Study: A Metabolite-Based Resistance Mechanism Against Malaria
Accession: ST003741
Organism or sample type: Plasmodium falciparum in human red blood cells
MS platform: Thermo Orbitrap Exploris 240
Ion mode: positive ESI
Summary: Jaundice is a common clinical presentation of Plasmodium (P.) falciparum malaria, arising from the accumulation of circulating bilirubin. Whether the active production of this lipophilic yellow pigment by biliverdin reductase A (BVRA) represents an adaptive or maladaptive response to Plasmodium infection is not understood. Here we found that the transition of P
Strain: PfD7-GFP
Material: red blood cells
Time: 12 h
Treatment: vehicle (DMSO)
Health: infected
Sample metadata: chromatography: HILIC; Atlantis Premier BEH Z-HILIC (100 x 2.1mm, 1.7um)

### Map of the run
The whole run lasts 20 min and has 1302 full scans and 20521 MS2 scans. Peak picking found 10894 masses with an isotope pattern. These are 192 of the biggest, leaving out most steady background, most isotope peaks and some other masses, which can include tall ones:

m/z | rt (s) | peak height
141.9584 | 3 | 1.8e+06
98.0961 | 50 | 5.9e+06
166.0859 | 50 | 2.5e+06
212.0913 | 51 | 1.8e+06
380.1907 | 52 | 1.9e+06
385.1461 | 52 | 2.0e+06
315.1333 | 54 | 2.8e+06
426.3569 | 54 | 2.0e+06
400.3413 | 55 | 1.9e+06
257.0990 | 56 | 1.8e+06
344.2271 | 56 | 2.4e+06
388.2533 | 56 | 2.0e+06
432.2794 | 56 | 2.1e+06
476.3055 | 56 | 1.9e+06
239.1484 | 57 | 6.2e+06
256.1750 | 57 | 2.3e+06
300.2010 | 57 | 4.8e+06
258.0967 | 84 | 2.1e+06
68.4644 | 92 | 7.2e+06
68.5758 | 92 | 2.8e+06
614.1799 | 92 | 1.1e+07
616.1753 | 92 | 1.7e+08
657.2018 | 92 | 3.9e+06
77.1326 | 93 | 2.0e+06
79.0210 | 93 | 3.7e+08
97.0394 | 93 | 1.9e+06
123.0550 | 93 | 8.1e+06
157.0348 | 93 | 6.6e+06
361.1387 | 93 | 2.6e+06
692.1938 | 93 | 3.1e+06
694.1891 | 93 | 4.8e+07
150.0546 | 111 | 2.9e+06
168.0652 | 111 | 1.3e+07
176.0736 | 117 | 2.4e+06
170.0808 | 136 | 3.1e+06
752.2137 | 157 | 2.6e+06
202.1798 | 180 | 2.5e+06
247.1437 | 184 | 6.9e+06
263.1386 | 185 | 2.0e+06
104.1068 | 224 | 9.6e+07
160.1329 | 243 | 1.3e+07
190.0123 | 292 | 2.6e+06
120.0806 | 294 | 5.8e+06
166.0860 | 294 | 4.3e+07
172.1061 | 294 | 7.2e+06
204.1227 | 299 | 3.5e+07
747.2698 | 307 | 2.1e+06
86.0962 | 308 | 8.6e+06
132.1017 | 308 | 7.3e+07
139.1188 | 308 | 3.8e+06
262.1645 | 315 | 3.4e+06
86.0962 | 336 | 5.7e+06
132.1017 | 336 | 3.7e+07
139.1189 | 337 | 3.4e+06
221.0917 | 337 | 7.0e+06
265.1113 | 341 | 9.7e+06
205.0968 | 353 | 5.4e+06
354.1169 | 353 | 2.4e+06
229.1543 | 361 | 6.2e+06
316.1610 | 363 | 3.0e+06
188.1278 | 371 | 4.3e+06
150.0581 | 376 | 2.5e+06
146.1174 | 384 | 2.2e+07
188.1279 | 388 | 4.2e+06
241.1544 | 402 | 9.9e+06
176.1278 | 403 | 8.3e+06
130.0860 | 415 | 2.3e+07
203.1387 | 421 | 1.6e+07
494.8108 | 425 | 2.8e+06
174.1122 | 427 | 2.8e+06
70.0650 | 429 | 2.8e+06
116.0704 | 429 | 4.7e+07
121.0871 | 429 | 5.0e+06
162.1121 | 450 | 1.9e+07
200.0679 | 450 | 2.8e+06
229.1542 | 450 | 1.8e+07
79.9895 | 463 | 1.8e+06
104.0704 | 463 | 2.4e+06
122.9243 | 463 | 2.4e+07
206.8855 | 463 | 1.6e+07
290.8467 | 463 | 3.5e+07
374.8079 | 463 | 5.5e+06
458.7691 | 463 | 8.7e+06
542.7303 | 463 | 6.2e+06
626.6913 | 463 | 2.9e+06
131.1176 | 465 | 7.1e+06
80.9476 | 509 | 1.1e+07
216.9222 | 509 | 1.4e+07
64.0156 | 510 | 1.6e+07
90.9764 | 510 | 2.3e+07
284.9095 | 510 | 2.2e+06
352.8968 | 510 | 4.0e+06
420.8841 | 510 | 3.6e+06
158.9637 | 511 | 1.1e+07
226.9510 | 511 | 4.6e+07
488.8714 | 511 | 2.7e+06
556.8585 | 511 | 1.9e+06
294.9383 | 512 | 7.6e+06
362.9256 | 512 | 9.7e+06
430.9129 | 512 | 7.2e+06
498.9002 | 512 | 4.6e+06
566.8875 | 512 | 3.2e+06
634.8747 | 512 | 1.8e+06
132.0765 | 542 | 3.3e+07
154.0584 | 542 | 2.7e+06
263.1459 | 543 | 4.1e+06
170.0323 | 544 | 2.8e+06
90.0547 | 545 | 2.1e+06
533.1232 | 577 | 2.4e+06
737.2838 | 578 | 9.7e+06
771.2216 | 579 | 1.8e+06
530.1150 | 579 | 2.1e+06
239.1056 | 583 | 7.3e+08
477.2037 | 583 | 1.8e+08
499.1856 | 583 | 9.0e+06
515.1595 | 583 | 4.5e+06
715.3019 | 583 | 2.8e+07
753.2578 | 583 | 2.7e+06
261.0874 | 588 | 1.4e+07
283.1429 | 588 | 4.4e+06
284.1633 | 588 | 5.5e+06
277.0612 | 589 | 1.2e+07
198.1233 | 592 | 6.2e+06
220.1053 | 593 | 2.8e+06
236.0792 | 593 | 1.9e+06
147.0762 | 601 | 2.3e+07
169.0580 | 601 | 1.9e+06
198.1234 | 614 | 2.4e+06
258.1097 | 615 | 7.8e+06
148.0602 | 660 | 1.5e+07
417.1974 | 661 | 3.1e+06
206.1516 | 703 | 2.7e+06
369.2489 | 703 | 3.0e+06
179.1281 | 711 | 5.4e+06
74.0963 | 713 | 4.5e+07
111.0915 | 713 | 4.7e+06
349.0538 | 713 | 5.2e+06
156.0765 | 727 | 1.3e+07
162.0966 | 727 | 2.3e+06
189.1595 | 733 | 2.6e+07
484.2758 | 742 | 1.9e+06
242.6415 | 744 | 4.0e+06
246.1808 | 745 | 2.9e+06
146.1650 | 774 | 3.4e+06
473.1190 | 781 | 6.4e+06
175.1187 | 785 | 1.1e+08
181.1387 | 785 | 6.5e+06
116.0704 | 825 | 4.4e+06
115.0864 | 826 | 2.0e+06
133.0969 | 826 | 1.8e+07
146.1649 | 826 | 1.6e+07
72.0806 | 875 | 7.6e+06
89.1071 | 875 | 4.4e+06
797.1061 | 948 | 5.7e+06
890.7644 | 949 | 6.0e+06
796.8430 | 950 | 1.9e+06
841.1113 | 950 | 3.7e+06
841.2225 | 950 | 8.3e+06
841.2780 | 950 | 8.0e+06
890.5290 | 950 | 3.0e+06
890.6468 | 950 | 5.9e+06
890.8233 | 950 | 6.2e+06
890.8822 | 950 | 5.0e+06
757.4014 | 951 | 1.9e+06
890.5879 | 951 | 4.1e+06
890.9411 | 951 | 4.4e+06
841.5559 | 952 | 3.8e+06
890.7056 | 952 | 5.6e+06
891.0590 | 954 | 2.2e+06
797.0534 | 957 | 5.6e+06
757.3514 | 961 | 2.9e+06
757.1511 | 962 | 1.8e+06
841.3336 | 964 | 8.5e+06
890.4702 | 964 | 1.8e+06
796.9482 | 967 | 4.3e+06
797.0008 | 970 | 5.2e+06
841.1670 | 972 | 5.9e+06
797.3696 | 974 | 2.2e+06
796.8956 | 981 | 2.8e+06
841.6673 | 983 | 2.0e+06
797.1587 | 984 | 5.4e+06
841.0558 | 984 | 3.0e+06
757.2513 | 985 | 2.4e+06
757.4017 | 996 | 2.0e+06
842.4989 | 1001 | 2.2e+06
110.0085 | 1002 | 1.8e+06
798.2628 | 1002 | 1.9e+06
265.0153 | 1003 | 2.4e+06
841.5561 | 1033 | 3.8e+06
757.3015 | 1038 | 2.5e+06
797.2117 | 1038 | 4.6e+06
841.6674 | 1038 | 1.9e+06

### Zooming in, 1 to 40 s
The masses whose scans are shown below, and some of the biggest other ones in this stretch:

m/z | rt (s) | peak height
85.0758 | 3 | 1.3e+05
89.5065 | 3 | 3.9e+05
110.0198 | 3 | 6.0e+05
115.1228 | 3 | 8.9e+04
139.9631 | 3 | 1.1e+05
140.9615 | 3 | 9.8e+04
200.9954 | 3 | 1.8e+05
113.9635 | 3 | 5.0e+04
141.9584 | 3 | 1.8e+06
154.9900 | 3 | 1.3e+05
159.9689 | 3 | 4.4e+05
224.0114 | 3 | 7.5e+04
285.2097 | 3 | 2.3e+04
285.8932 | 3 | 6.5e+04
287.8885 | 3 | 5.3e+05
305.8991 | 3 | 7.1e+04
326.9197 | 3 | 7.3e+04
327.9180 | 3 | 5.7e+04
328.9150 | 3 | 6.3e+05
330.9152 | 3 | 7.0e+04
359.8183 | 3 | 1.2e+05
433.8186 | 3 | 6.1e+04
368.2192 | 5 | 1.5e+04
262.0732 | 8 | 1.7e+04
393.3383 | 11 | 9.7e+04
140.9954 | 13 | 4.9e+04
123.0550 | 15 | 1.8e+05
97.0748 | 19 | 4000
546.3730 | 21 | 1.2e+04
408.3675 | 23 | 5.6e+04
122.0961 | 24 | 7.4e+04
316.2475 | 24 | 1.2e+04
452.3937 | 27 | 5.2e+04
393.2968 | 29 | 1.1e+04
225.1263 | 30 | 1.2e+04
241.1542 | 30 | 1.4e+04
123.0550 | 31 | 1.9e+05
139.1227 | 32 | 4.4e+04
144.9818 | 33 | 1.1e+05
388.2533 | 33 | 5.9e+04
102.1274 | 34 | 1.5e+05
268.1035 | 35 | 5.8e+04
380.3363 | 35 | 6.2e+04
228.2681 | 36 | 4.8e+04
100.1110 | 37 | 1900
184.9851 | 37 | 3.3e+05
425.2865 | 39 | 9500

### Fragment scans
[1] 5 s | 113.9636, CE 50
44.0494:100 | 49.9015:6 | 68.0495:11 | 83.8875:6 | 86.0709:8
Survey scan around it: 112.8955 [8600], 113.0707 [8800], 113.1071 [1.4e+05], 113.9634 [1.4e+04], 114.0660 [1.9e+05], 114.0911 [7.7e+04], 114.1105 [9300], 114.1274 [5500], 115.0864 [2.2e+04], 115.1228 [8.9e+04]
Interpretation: No confident match or formula. The spectrum may be mixed.

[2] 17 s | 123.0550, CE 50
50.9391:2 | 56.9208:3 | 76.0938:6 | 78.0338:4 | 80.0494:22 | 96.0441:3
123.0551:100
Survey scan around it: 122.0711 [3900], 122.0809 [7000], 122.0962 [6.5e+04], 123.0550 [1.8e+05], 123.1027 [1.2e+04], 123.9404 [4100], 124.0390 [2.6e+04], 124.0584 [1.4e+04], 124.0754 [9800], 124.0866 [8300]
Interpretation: Nicotinamide, NC(=O)c1cccnc1 or a close isomer (C6H6N2O, [M+H]+).
Assigned peaks: 123.0551 C6H7N2O+ precursor; 96.0441 C5H6NO+ (HCN lost); 80.0494 C5H6N+ (HNCO lost); 78.0338 C5H4N+ (CH3NO lost)
Possible structures for C6H6N2O [M+H]+ (probability): Nicotinamide, NC(=O)c1cccnc1 (0.48); none of these (0.52)

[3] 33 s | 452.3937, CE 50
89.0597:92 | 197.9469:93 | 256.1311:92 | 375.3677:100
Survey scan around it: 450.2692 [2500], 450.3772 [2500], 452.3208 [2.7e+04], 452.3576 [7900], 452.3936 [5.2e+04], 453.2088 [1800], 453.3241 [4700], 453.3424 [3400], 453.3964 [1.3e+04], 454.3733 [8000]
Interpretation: Ion formula probably C24H54NO6+. A better scan would help confirm this.

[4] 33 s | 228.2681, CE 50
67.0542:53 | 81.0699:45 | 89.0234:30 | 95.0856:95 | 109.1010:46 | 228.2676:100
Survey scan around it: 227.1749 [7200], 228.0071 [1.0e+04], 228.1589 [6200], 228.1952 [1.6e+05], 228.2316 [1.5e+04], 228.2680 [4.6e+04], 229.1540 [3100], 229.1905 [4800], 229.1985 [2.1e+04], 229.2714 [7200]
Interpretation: Ion formula C15H34N+; adduct and structure open. The spectrum may be mixed.

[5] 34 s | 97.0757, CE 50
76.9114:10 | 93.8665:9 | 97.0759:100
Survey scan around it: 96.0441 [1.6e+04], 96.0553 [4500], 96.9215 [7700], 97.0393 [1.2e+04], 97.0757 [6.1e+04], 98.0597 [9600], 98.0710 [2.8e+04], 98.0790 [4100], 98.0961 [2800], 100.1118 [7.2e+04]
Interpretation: Ion formula C5H9N2+; adduct and structure open. A better scan would help confirm this.

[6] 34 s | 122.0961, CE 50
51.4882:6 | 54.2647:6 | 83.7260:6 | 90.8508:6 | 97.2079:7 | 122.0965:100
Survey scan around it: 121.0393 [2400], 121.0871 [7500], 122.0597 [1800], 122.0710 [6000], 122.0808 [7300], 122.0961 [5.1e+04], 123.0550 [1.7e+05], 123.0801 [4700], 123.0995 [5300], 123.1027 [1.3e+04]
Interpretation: Ion formula C8H12N+; adduct and structure open. A better scan would help confirm this.

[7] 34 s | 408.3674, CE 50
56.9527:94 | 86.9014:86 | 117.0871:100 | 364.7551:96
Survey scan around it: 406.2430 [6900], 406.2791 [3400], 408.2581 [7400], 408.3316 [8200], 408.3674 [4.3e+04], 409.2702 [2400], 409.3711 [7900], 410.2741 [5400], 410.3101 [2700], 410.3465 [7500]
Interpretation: Ion formula probably C22H50NO5+. A better scan would help confirm this. Some main peaks are unassigned, so the spectrum may be mixed.

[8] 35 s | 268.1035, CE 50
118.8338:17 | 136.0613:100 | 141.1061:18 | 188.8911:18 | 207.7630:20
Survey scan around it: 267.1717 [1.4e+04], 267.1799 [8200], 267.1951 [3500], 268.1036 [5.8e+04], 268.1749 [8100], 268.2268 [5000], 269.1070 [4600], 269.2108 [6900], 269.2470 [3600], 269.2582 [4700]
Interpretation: Ion formula probably C10H14N5O4+.
Assigned peaks: 136.0613 C5H6N5+
Possible structures for C10H13N5O4 [M+H]+ (probability): 2-(hydroxymethyl)-5-(2-imino-1H-purin-9-yl)oxolane-3,4-diol, N=c1nc2c(c[nH]1)ncn2C1OC(CO)C(O)C1O (0.15); Adenosine, Nc1ncnc2c1ncn2C1OC(CO)C(O)C1O (0.04); 2-(6-aminopurin-9-yl)oxane-3,4,5-triol, Nc1ncnc2c1ncn2C1OCC(O)C(O)C1O (0.03); none of these (0.78)

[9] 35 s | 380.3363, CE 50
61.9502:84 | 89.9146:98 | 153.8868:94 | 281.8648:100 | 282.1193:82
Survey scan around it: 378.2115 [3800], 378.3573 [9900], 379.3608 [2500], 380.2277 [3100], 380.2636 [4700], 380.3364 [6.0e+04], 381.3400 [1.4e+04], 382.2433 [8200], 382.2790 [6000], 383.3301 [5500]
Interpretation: Ion formula probably C20H46NO5+. A better scan would help confirm this. Some main peaks are unassigned, so the spectrum may be mixed.

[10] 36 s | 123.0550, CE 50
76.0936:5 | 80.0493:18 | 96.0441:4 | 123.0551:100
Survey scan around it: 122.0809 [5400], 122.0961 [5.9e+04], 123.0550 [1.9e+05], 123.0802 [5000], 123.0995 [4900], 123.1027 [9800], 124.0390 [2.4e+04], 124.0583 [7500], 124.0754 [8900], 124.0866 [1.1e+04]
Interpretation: Tentatively Nicotinamide, NC(=O)c1cccnc1 (C6H6N2O, [M+H]+).
Assigned peaks: 123.0551 C6H7N2O+ precursor; 96.0441 C5H6NO+ (HCN lost); 80.0493 C5H6N+ (HNCO lost)
Possible structures for C6H6N2O [M+H]+ (probability): Nicotinamide, NC(=O)c1cccnc1 (0.51); Isonicotinamide, NC(=O)c1ccncc1 (0.13); none of these (0.36)

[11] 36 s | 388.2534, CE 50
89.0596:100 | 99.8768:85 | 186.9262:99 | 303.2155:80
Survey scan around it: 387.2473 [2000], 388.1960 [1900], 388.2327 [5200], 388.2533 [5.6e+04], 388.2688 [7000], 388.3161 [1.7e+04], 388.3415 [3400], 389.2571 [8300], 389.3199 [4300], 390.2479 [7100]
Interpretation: [M+NH4]+ of C16H34O9, probably Octaethylene glycol, OCCOCCOCCOCCOCCOCCOCCOCCO. Some main peaks are unassigned, so the spectrum may be mixed.

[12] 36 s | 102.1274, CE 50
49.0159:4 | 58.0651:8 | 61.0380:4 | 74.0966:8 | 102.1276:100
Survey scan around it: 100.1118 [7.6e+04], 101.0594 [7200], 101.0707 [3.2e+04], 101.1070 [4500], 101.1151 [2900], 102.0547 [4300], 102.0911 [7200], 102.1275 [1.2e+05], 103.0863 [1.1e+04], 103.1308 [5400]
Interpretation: C6H16N+; most likely C6H15N as [M+H]+. No structure assigned.
Assigned peaks: 102.1276 C6H16N+ precursor; 74.0966 C4H12N+ (C2H4 lost); 58.0651 C3H8N+ (C3H8 lost)
Possible structures for C6H15N [M+H]+ (probability): Triethylamine, CCN(CC)CC (0.41); hexylamine, CCCCCCN (0.23); methanidyl(pentan-2-yl)azanium, [CH2-][NH2+]C(C)CCC (0.04); none of these (0.32)

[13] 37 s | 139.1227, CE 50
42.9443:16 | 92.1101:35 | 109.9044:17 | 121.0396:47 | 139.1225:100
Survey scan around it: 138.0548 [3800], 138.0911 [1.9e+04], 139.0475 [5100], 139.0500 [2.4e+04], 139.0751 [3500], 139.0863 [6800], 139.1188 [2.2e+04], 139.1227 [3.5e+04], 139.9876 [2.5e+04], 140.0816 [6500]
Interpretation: Ion formula C8H15N2+; adduct and structure open. A better scan would help confirm this. Some main peaks are unassigned, so the spectrum may be mixed. The spectrum may be mixed.

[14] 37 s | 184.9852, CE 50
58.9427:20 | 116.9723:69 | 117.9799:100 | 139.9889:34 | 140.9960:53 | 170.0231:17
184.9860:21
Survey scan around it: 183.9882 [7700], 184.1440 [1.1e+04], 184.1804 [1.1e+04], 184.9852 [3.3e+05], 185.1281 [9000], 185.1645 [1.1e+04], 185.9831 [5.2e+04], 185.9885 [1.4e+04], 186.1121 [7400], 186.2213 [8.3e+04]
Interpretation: Reads as inorganic or metal-containing ion.

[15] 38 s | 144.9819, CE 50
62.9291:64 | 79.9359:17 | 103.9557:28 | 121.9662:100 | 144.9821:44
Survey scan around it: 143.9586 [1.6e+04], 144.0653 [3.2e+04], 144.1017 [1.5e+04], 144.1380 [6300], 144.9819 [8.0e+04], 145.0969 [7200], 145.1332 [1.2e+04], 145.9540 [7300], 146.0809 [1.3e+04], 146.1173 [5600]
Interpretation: Reads as inorganic or metal-containing ion.

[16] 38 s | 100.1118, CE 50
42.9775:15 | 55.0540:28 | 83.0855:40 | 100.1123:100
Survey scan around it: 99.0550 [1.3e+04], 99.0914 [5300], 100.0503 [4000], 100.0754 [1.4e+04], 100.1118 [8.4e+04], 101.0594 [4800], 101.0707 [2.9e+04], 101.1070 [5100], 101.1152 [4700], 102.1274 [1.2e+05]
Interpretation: Ion formula C6H14N+; adduct and structure open.
Assigned peaks: 100.1123 C6H14N+ precursor; 83.0855 C6H11+ (NH3 lost); 55.0540 C4H7+ (C2H7N lost)

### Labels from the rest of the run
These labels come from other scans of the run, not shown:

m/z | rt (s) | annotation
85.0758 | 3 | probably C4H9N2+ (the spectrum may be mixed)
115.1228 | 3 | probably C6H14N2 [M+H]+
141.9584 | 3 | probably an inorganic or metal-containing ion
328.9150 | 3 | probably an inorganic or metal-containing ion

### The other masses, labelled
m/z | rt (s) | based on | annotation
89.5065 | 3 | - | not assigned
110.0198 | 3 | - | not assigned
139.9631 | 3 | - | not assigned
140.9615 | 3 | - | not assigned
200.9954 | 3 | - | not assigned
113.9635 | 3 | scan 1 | not assigned
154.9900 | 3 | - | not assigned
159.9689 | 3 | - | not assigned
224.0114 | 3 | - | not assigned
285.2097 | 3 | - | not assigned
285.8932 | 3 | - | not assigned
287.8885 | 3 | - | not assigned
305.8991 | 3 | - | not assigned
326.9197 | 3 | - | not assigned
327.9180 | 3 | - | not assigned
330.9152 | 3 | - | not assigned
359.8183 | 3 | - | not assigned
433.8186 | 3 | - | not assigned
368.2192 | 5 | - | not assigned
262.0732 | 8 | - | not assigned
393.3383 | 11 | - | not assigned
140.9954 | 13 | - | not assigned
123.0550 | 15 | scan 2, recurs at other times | Nicotinamide or an isomer, C6H6N2O [M+H]+ (perhaps background, or a peak's tail)
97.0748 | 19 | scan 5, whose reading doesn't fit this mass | not assigned
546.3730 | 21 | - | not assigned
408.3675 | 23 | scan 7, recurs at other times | tentatively C22H50NO5+ (the spectrum may be mixed) (perhaps background, or a peak's tail)
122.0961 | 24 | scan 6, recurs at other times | probably C8H12N+ (perhaps background, or a peak's tail)
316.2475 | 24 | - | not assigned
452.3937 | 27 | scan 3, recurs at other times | tentatively C24H54NO6+ (perhaps background, or a peak's tail)
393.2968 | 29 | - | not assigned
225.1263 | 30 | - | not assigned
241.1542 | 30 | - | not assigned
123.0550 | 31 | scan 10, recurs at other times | tentatively Nicotinamide, C6H6N2O [M+H]+ (perhaps background, or a peak's tail)
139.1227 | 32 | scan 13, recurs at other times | probably C8H15N2+ (the spectrum may be mixed) (perhaps background, or a peak's tail)
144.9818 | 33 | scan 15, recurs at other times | probably an inorganic or metal-containing ion (perhaps background, or a peak's tail)
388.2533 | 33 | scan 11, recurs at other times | likely Octaethylene glycol, C16H34O9 [M+NH4]+ (the spectrum may be mixed), usually a lab contaminant (perhaps background, or a peak's tail)
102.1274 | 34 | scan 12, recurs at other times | probably C6H15N [M+H]+ (perhaps background, or a peak's tail)
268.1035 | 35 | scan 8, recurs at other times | tentatively C10H14N5O4+ (perhaps background, or a peak's tail)
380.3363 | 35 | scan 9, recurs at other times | tentatively C20H46NO5+ (the spectrum may be mixed) (perhaps background, or a peak's tail)
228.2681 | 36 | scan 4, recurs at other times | probably C15H34N+ (the spectrum may be mixed) (perhaps background, or a peak's tail)
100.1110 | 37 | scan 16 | C6H14N+
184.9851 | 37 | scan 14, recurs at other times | probably an inorganic or metal-containing ion (perhaps background, or a peak's tail)
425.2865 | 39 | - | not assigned